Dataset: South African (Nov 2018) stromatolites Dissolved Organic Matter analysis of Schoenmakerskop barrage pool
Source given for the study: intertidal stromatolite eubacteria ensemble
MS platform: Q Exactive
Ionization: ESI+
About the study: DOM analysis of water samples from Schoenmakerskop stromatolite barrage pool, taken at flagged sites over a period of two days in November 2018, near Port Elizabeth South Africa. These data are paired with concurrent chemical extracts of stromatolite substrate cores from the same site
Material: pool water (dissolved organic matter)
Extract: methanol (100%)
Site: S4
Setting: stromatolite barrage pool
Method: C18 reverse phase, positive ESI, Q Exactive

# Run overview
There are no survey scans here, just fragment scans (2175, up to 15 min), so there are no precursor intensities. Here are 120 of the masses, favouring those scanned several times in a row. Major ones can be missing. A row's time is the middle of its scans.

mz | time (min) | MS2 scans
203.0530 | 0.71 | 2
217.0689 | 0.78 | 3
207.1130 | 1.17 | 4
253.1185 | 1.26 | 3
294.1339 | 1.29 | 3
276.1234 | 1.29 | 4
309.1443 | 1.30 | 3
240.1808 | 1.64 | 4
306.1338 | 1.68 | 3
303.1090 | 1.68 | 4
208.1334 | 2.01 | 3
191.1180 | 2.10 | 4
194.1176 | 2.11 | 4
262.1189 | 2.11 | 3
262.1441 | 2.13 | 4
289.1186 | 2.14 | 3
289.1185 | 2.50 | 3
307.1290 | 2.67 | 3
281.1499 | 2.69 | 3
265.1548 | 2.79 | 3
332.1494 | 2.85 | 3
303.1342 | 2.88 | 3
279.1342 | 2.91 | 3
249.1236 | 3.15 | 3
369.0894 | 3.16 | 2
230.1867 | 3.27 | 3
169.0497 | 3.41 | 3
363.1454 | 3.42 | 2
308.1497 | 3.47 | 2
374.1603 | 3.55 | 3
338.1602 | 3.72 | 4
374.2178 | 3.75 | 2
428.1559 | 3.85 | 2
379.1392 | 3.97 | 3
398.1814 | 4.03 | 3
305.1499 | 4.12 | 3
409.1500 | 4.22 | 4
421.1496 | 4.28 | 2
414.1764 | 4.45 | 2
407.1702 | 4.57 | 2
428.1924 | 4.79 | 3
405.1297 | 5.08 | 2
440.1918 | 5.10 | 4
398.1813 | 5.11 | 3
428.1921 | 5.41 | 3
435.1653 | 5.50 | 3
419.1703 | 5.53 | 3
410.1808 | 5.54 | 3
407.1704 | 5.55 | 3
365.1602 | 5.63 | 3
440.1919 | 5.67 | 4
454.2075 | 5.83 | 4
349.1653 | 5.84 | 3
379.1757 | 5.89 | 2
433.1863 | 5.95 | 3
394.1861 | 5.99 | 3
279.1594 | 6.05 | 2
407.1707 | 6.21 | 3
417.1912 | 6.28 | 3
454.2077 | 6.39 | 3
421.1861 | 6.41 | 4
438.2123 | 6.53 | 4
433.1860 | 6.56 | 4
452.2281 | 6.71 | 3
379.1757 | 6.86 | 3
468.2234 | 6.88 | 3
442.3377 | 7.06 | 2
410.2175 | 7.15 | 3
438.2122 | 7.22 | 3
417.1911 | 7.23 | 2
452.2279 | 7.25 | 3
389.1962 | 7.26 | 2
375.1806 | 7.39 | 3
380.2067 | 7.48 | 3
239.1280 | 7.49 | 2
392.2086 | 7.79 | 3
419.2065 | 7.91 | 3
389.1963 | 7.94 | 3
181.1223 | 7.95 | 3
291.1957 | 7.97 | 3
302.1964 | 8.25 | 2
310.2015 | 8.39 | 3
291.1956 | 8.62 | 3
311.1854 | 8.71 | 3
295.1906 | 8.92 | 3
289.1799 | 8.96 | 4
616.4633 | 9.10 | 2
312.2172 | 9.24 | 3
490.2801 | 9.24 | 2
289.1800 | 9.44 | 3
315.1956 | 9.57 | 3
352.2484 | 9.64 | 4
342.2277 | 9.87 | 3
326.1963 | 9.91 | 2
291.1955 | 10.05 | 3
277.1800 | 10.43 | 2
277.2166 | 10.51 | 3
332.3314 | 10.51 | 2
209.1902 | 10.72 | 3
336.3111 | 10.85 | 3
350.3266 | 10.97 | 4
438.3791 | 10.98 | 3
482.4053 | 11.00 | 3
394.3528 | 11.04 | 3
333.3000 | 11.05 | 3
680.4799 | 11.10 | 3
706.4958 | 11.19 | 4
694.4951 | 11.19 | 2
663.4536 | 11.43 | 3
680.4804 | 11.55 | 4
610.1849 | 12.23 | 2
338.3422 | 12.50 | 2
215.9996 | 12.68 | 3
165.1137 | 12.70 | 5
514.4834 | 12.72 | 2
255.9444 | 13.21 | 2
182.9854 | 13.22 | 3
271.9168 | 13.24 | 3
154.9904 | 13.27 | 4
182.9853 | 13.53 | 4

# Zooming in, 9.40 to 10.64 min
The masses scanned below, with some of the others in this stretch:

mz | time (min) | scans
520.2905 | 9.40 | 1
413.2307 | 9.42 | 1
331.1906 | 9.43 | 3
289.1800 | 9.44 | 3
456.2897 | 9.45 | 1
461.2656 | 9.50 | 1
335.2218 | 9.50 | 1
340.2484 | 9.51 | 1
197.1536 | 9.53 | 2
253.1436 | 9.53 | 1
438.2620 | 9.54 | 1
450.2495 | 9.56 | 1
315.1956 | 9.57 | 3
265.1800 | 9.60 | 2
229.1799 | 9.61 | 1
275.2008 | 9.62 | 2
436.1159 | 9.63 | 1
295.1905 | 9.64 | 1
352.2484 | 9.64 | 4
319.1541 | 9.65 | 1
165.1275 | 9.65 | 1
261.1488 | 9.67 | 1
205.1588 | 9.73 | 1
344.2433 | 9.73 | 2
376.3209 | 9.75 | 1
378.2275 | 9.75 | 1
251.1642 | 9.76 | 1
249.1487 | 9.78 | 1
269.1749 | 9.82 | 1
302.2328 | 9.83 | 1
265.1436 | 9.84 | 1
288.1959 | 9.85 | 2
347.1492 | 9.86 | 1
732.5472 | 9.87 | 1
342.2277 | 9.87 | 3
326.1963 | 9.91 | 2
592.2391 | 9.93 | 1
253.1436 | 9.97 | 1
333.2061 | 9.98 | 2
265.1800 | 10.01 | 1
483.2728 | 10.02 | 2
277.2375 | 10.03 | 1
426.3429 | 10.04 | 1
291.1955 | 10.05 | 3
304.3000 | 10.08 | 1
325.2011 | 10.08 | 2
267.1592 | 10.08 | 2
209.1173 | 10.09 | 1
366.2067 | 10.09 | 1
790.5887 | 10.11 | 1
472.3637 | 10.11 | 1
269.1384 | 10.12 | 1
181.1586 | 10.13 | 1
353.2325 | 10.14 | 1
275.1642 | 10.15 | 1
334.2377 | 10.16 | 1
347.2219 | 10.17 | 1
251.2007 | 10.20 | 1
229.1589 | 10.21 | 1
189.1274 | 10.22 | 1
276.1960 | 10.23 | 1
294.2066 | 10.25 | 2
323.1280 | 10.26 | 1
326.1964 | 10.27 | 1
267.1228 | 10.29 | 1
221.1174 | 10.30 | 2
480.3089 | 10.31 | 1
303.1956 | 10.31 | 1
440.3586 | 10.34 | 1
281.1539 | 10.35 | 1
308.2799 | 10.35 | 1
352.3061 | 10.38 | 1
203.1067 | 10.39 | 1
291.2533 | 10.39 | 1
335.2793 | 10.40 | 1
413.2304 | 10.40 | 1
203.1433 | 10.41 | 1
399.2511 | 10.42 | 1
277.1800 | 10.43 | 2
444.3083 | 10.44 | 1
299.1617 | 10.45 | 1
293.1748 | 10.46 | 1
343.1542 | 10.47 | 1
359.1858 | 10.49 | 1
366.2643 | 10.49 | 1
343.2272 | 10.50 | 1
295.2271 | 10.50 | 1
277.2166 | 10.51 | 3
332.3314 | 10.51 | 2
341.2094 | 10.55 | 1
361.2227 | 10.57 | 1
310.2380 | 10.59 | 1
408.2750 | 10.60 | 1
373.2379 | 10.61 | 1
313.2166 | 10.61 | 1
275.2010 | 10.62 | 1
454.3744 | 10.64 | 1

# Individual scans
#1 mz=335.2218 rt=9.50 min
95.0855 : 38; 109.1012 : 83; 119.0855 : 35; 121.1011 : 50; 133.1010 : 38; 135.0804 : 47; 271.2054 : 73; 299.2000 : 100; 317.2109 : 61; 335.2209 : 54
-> Fragments: 299.2000 C20H27O2+, 271.2054 C19H27O+, 109.1012 C8H13+. Ion formula C20H31O4+; adduct and structure open.

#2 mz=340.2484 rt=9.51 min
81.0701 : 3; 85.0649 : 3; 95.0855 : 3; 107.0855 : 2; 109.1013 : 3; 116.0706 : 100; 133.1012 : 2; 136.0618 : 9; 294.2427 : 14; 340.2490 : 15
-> Fragment formulas: 294.2427 C18H32NO2+, 116.0706 C5H10NO2+. C19H34NO4+; most likely C19H33NO4 as [M+H]+. No structure assigned. Likely class: Carboxylic acids and derivatives.

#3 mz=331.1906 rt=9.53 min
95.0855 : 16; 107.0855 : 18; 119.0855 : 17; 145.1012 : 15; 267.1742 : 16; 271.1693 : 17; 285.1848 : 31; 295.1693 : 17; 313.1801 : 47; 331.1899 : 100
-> Assigned ions: 313.1801 C20H25O3+, 285.1848 C19H25O2+. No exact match. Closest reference: 7-hydroxy-1,4a-dimethyl-9-oxo-7-propan-2-yl-2,3,4,4b,5,6,10,10a-octahydrophenanthrene-1-carboxylic acid, CC(C)C1(O)C=C2C(=O)CC3C(C)(C(=O)O)CCCC3(C)C2CC1 ([M+H-H2O]+ 317.2111), shifted by +13.9793 (+O -H2). Ion formula C20H27O4+. The formula is firmer than the structure.

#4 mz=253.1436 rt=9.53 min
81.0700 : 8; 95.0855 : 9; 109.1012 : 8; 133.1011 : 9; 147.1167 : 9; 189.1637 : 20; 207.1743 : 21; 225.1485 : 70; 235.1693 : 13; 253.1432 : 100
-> Assigned ions: 225.1485 C13H21O3+, 147.1167 C11H15+, 109.1012 C8H13+, 95.0855 C7H11+. Ion formula C14H21O4+; adduct and structure open.

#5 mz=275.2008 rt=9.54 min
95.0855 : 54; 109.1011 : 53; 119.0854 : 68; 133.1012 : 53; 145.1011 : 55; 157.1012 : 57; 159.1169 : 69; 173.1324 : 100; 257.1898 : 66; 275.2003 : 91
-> Peaks explained: 173.1324 C13H17+, 159.1169 C12H15+, 119.0854 C9H11+. Ion formula C18H27O2+; adduct and structure open. Likely class: Prenol lipids.

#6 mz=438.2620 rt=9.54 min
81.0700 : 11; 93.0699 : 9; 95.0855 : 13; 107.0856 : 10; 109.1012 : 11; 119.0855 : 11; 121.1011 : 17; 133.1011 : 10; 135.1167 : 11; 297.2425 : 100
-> Assigned product ions: 297.2425 C18H33O3+, 135.1167 C10H15+, 109.1012 C8H13+, 95.0855 C7H11+. Fragments are those of a lysophosphatidylethanolamine. Mass fits LPE 15:1, C20H40NO7P, as [M+H]+.

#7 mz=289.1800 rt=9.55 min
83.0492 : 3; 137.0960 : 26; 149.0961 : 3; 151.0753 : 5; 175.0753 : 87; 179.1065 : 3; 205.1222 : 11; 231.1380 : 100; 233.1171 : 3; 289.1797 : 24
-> Fragments: 231.1380 C15H19O2+, 205.1222 C13H17O2+, 175.0753 C11H11O2+, 137.0960 C9H13O+. Ion formula C18H25O3+; adduct and structure open.

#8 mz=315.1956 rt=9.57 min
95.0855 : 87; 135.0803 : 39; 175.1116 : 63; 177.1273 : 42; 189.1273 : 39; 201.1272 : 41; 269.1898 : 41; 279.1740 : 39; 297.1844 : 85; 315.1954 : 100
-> Peaks explained: 297.1844 C20H25O2+, 177.1273 C12H17O+, 175.1116 C12H15O+, 95.0855 C7H11+. Ion formula C20H27O3+; adduct and structure open.

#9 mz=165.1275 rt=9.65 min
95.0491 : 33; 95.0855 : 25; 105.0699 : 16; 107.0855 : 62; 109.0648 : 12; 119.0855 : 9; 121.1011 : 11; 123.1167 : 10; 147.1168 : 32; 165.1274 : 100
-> Assigned ions: 147.1168 C11H15+, 109.0648 C7H9O+, 107.0855 C8H11+, 105.0699 C8H9+, 95.0855 C7H11+, 95.0491 C6H7O+. Ion formula C11H17O+; adduct and structure open.

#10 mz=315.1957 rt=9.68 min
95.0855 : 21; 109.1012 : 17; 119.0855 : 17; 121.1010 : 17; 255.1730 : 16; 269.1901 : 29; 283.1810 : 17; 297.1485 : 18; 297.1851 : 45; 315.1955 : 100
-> Fragment formulas: 297.1851 C20H25O2+, 269.1901 C19H25O+, 95.0855 C7H11+. Ion formula C20H27O3+; adduct and structure open.

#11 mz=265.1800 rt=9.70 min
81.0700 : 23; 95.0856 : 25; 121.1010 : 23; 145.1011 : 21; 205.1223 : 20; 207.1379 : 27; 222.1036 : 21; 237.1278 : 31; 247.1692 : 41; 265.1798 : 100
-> Assigned ions: 247.1692 C16H23O2+, 207.1379 C13H19O2+, 95.0856 C7H11+. Ion formula C16H25O3+; adduct and structure open.

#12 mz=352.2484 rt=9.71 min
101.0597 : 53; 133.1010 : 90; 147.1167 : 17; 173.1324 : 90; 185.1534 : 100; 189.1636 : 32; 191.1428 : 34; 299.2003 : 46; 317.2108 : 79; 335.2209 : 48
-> Peaks explained: 317.2108 C20H29O3+, 185.1534 C11H21O2+, 173.1324 C13H17+, 101.0597 C5H9O2+. C20H34NO4+; most likely C20H30O4 as [M+NH4]+. No structure assigned.

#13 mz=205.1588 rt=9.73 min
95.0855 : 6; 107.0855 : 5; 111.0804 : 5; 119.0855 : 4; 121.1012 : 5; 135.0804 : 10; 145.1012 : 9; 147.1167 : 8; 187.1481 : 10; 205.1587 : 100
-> Fragments: 187.1481 C14H19+, 147.1167 C11H15+, 145.1012 C11H13+, 111.0804 C7H11O+, 107.0855 C8H11+, 95.0855 C7H11+. Ion formula C14H21O+; adduct and structure open.

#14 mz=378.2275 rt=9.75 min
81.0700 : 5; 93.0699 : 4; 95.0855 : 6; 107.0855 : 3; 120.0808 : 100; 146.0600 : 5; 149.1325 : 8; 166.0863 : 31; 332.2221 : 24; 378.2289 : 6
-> Fragment formulas: 332.2221 C20H30NO3+, 166.0863 C9H12NO2+, 120.0808 C8H10N+. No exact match. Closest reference: 3-hydroxyundecanoyl phenylalanine, CCCCCCCCC(O)CC(=O)NC(Cc1ccccc1)C(=O)O ([M+H]+ 350.2326), shifted by +27.9949 (+CO). Ion C21H32NO5+, neutral C21H31NO5. The link is tentative.

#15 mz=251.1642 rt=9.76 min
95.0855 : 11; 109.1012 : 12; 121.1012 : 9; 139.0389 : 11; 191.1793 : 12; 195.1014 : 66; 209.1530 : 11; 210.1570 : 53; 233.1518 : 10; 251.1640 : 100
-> Peaks explained: 209.1530 C13H21O2+, 195.1014 C11H15O3+, 139.0389 C7H7O3+, 109.1012 C8H13+. C15H23O3+; most likely C15H22O3 as [M+H]+. No structure assigned.

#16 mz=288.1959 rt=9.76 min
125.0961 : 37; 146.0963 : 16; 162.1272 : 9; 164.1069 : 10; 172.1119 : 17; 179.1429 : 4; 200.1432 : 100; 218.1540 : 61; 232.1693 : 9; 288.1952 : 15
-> Ion formula C18H26NO2+; adduct and structure open.

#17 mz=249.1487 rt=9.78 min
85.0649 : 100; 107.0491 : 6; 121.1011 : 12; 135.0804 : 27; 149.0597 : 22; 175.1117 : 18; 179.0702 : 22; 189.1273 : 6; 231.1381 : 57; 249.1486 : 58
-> Assigned product ions: 231.1381 C15H19O2+, 179.0702 C10H11O3+, 175.1117 C12H15O+, 149.0597 C9H9O2+, 107.0491 C7H7O+, 85.0649 C5H9O+. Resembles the [M+H-H2O]+ spectrum of 9a-hydroxy-3,4a,5-trimethyl-5,6,7,8,8a,9-hexahydro-4H-benzo[f][1]benzofuran-2-one (CC1=C2CC3(C)C(C)CCCC3CC2(O)OC1=O, m/z 233.1536); the precursor differs by +O. That gives C15H21O3+. The scaffold is a hypothesis.

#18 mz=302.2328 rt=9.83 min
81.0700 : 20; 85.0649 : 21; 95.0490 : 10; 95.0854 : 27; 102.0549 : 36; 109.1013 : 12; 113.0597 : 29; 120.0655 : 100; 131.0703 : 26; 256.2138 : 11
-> Peaks explained: 131.0703 C6H11O3+, 120.0655 C4H10NO3+, 113.0597 C6H9O2+, 102.0549 C4H8NO2+, 95.0854 C7H11+, 85.0649 C5H9O+. Ion formula C16H32NO4+; adduct and structure open.

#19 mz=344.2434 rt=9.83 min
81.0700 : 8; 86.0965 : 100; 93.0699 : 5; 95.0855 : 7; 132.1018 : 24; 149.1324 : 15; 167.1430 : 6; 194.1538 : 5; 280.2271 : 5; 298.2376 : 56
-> Fragment formulas: 298.2376 C17H32NO3+, 132.1018 C6H14NO2+, 86.0965 C5H12N+, 81.0700 C6H9+. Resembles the [M+H]+ spectrum of 3-hydroxydecanoyl leucine (CCCCCCCC(O)CC(=O)NC(CC(C)C)C(=O)O, m/z 302.2326); the precursor differs by +C2H2O. Ion C18H34NO5+, neutral C18H33NO5. The link is tentative.

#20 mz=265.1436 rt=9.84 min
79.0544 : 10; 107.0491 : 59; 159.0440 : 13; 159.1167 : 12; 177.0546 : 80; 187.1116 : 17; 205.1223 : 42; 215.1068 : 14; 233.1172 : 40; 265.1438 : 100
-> Peaks explained: 205.1223 C13H17O2+, 177.0546 C10H9O3+, 107.0491 C7H7O+. Ion formula C15H21O4+; adduct and structure open.

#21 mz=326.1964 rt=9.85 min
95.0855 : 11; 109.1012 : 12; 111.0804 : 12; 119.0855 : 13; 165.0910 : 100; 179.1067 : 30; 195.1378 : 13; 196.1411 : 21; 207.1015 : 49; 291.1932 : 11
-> Assigned ions: 207.1015 C12H15O3+, 195.1378 C12H19O2+, 179.1067 C11H15O2+, 165.0910 C10H13O2+, 119.0855 C9H11+, 109.1012 C8H13+. Ion formula C17H28NO5+; adduct and structure open.

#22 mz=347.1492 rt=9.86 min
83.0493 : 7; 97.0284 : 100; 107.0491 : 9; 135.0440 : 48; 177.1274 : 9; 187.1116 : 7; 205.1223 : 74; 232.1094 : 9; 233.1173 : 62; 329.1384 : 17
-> Ion formula C19H23O6+; adduct and structure open.

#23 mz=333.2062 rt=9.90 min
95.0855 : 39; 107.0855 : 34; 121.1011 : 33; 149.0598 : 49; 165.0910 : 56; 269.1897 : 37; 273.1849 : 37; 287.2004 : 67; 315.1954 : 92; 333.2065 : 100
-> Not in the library, but it fragments like 3,8,12,16-tetramethyl-7,18-dioxatricyclo[13.3.0.06,8]octadeca-2,11,15-trien-17-one (CC1=CCCC2(C)OC2CCC(C)=CC2OC(=O)C(C)=C2CC1) offset by +15.9949 = +O. Likely C20H28O4, observed as [M+H]+. The formula is firmer than the structure.

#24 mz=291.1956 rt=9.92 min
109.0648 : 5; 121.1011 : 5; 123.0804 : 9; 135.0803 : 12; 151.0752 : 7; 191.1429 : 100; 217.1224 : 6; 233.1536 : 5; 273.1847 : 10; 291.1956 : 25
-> Peaks explained: 273.1847 C18H25O2+, 191.1429 C13H19O+. Ion formula C18H27O3+; adduct and structure open.

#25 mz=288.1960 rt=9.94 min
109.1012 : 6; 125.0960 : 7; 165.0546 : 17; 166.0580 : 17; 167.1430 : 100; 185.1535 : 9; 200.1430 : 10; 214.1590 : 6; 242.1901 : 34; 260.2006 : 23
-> Fragment formulas: 260.2006 C17H26NO+, 242.1901 C17H24N+, 200.1430 C14H18N+, 167.1430 C11H19O+. Ion formula C18H26NO2+; adduct and structure open.

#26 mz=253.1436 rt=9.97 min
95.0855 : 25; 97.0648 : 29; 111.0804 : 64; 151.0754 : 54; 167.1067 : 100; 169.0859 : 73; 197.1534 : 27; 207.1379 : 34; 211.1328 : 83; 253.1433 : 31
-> Fragments: 211.1328 C12H19O3+, 169.0859 C9H13O3+, 167.1067 C10H15O2+, 111.0804 C7H11O+. Ion formula C14H21O4+; adduct and structure open.

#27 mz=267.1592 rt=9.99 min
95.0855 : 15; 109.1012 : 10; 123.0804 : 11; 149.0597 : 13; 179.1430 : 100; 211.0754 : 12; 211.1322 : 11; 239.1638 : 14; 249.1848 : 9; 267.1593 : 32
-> Peaks explained: 179.1430 C12H19O+, 95.0855 C7H11+. Ion formula C15H23O4+; adduct and structure open.

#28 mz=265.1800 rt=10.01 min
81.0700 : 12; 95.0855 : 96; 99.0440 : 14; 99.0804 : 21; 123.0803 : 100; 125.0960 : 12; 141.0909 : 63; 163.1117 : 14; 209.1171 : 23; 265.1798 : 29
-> Fragments: 141.0909 C8H13O2+, 95.0855 C7H11+. Ion formula C16H25O3+; adduct and structure open.

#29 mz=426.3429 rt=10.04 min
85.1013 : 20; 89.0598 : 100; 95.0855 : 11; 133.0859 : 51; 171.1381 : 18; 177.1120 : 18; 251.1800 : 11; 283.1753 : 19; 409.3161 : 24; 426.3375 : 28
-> C21H48NO7+; most likely C21H44O7 as [M+NH4]+. No structure assigned. Likely class: Organooxygen compounds.
Structure candidates for C21H44O7 [M+NH4]+, most likely first:
- 49% CCCCCCCCCOCCOCCOCCOCCOCCOCCO
- 51% not listed

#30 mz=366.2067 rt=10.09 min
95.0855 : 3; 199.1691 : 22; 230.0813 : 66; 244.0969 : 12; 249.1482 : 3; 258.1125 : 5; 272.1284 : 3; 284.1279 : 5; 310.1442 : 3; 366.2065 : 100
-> Fragment formulas: 284.1279 C17H18NO3+, 258.1125 C15H16NO3+, 244.0969 C14H14NO3+, 230.0813 C13H12NO3+. Ion formula C23H28NO3+; adduct and structure open.

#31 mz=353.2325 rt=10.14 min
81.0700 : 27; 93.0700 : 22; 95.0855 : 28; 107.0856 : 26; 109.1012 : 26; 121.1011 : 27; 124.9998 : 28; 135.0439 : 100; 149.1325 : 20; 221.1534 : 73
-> Assigned ions: 221.1534 C14H21O2+, 135.0439 C8H7O2+. Ion formula C20H33O5+; adduct and structure open.

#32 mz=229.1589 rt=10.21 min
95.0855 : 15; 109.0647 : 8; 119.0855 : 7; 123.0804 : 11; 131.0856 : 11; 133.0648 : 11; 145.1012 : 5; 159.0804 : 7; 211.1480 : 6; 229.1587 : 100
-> Fragments: 133.0648 C9H9O+, 95.0855 C7H11+. Ion formula C16H21O+; adduct and structure open.

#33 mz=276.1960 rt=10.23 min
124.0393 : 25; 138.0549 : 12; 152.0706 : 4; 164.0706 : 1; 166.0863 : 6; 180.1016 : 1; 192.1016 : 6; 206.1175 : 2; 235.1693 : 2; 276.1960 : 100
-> Fragments: 138.0549 C7H8NO2+, 124.0393 C6H6NO2+. C17H26NO2+; most likely C17H25NO2 as [M+H]+. No structure assigned.
Structure candidates for C17H25NO2 [M+H]+, most likely first:
- 20% CCC1Oc2cc[nH]c(=O)c2C2C(C)CC(C)CC12C
- 9% CC1CC(C)C2c3c(ccn(O)c3=O)CC(C)C2(C)C1
- 71% not listed

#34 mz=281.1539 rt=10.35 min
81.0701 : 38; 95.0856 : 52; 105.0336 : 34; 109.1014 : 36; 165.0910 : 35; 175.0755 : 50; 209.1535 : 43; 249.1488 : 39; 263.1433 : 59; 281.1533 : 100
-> Peaks explained: 263.1433 C19H19O+, 175.0755 C11H11O2+, 95.0856 C7H11+. Ion formula C19H21O2+; adduct and structure open.

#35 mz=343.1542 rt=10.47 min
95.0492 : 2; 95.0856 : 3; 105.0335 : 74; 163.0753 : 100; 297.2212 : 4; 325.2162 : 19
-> Fragment formulas: 163.0753 C10H11O2+, 105.0335 C7H5O+. Ion formula C20H23O5+; adduct and structure open. Likely class: Benzene and substituted derivatives.

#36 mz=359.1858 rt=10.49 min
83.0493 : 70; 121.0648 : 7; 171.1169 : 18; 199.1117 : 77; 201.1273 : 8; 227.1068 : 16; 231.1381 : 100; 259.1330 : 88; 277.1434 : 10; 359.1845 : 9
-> Fragment formulas: 259.1330 C16H19O3+, 231.1381 C15H19O2+. Ion formula C21H27O5+; adduct and structure open.

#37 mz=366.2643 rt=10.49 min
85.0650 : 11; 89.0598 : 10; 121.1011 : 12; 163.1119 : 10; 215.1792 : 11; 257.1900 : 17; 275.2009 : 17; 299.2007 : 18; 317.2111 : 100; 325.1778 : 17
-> Fragments: 317.2111 C20H29O3+, 299.2007 C20H27O2+, 275.2009 C18H27O2+, 257.1900 C18H25O+. Ion formula C21H36NO4+; adduct and structure open.

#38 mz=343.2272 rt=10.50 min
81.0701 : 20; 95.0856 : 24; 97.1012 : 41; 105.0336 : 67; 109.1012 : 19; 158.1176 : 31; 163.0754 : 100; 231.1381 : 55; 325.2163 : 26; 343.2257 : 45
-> Fragment formulas: 231.1381 C15H19O2+, 163.0754 C10H11O2+, 105.0336 C7H5O+. Ion formula C22H31O3+; adduct and structure open.

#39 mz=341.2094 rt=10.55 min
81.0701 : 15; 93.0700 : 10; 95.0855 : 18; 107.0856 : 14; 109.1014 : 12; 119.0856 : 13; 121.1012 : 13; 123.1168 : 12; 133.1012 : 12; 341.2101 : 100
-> Fragments: 119.0856 C9H11+, 107.0856 C8H11+, 95.0855 C7H11+, 81.0701 C6H9+. C20H30NaO3+; most likely C20H30O3 as [M+Na]+. No structure assigned.

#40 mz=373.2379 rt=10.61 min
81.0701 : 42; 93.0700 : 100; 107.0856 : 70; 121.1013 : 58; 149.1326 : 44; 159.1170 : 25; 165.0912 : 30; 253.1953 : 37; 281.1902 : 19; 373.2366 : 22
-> Ion formula C23H33O4+; adduct and structure open.

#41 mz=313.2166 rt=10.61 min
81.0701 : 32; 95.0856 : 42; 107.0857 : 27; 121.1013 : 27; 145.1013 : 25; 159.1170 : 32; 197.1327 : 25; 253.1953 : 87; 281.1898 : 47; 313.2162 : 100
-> Peaks explained: 281.1898 C20H25O+, 253.1953 C19H25+. Ion formula C21H29O2+; adduct and structure open.

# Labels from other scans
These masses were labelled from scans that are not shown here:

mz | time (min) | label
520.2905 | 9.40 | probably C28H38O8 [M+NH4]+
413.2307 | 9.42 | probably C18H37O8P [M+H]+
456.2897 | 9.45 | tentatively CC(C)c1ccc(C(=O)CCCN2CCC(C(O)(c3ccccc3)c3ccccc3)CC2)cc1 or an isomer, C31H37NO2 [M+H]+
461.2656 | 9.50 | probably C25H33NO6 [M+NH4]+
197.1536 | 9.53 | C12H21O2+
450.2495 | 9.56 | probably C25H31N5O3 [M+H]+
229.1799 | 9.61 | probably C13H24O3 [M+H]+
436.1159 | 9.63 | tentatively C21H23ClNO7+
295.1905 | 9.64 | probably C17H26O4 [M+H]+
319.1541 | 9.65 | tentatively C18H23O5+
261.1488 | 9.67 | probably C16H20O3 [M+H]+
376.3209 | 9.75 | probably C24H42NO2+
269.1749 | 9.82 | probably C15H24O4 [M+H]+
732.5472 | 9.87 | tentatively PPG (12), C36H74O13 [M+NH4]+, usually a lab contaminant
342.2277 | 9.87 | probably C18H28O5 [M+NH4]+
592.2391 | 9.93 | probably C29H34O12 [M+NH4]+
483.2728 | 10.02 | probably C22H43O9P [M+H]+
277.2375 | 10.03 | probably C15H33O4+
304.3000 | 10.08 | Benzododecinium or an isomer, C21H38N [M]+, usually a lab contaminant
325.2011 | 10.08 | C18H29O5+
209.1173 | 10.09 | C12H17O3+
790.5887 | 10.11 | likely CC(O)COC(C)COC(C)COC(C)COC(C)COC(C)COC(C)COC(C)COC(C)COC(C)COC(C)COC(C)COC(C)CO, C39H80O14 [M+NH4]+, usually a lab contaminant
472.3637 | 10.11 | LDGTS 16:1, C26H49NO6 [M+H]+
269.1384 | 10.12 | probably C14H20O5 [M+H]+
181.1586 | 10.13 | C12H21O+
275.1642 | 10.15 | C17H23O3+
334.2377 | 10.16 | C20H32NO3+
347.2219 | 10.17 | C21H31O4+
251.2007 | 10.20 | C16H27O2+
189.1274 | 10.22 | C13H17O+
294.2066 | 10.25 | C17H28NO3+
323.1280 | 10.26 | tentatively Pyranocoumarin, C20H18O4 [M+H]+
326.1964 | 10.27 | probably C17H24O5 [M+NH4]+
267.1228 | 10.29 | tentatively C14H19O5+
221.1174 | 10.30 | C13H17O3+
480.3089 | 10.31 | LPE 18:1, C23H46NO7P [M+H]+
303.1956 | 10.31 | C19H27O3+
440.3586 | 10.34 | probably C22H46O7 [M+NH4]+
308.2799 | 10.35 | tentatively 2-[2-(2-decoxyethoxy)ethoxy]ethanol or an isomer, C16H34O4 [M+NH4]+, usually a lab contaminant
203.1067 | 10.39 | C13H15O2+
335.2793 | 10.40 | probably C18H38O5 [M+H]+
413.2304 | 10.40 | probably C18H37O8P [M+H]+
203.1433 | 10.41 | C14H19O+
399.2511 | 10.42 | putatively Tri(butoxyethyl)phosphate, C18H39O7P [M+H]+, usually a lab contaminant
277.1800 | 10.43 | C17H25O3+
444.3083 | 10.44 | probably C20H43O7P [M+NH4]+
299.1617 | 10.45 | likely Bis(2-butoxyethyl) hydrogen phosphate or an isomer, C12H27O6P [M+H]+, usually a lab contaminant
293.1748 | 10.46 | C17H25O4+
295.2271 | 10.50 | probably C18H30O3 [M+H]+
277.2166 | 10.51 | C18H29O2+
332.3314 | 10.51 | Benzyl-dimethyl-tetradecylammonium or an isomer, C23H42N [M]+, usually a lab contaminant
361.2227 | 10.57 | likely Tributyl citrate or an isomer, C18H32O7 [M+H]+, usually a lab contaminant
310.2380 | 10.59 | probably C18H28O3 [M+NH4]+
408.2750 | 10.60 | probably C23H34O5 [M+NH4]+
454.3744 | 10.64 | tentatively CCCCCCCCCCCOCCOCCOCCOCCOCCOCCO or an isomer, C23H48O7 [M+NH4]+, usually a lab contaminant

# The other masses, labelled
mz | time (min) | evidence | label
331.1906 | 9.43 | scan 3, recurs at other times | C20H27O4+ (perhaps background, or a peak's tail)
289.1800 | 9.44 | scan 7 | C18H25O3+
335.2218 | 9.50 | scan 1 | C20H31O4+
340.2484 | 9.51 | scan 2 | probably C19H33NO4 [M+H]+
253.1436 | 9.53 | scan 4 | C14H21O4+
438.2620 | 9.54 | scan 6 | LPE 15:1, C20H40NO7P [M+H]+
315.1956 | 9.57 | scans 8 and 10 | C20H27O3+
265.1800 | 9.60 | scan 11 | C16H25O3+
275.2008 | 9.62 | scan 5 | C18H27O2+
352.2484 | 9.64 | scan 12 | probably C20H30O4 [M+NH4]+
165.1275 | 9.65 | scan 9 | C11H17O+
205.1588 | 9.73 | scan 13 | C14H21O+
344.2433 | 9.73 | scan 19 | probably C18H33NO5 [M+H]+
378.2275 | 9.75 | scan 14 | probably C21H31NO5 [M+H]+
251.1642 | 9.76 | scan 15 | probably C15H22O3 [M+H]+
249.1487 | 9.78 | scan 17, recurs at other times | C15H21O3+ (perhaps background, or a peak's tail)
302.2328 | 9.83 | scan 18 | C16H32NO4+
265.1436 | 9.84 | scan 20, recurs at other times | C15H21O4+ (perhaps background, or a peak's tail)
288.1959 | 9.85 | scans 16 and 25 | C18H26NO2+
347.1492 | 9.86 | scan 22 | C19H23O6+
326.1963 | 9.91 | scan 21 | C17H28NO5+
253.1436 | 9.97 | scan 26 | C14H21O4+
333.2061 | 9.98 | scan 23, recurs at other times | probably C20H28O4 [M+H]+ (perhaps background, or a peak's tail)
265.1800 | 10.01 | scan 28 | C16H25O3+
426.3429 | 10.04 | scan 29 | probably C21H44O7 [M+NH4]+
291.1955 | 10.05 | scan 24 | C18H27O3+
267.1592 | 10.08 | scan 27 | C15H23O4+
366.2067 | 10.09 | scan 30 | C23H28NO3+
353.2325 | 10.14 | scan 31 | C20H33O5+
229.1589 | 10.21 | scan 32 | C16H21O+
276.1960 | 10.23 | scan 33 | probably C17H25NO2 [M+H]+
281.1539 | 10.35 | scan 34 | C19H21O2+
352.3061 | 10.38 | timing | probably [M+NH4]+ of the molecule that gives 335.2793 (C18H38O5)
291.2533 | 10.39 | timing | probably [M+H]+ of the molecule that gives 308.2799 (tentatively 2-[2-(2-decoxyethoxy)ethoxy]ethanol or an isomer), usually a lab contaminant
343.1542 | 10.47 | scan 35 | C20H23O5+
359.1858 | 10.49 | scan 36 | C21H27O5+
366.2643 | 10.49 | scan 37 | C21H36NO4+
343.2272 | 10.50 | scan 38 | C22H31O3+
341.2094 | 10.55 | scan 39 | probably C20H30O3 [M+Na]+
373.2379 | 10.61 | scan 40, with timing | probably [M+H-H2O]+ of the molecule that gives 408.2750 (C23H34O5)
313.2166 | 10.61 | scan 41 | C21H29O2+
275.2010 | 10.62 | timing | probably [M+H-H2O]+ of the molecule that gives 310.2380 (C18H28O3)

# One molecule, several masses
- At 10.35 min, 2 masses probably come from one molecule, tentatively 2-[2-(2-decoxyethoxy)ethoxy]ethanol or an isomer (C16H34O4), usually a lab contaminant: 308.2799 [M+NH4]+ and 291.2533 [M+H]+.
- At 10.40 min, 2 masses probably come from one molecule, C18H38O5: 335.2793 [M+H]+ and 352.3061 [M+NH4]+.
- At 10.59 min, 2 masses probably come from one molecule, C18H28O3: 310.2380 [M+NH4]+ and 275.2010 [M+H-H2O]+.
- At 10.60 min, 2 masses probably come from one molecule, C23H34O5: 408.2750 [M+NH4]+ and 373.2379 [M+H-H2O]+.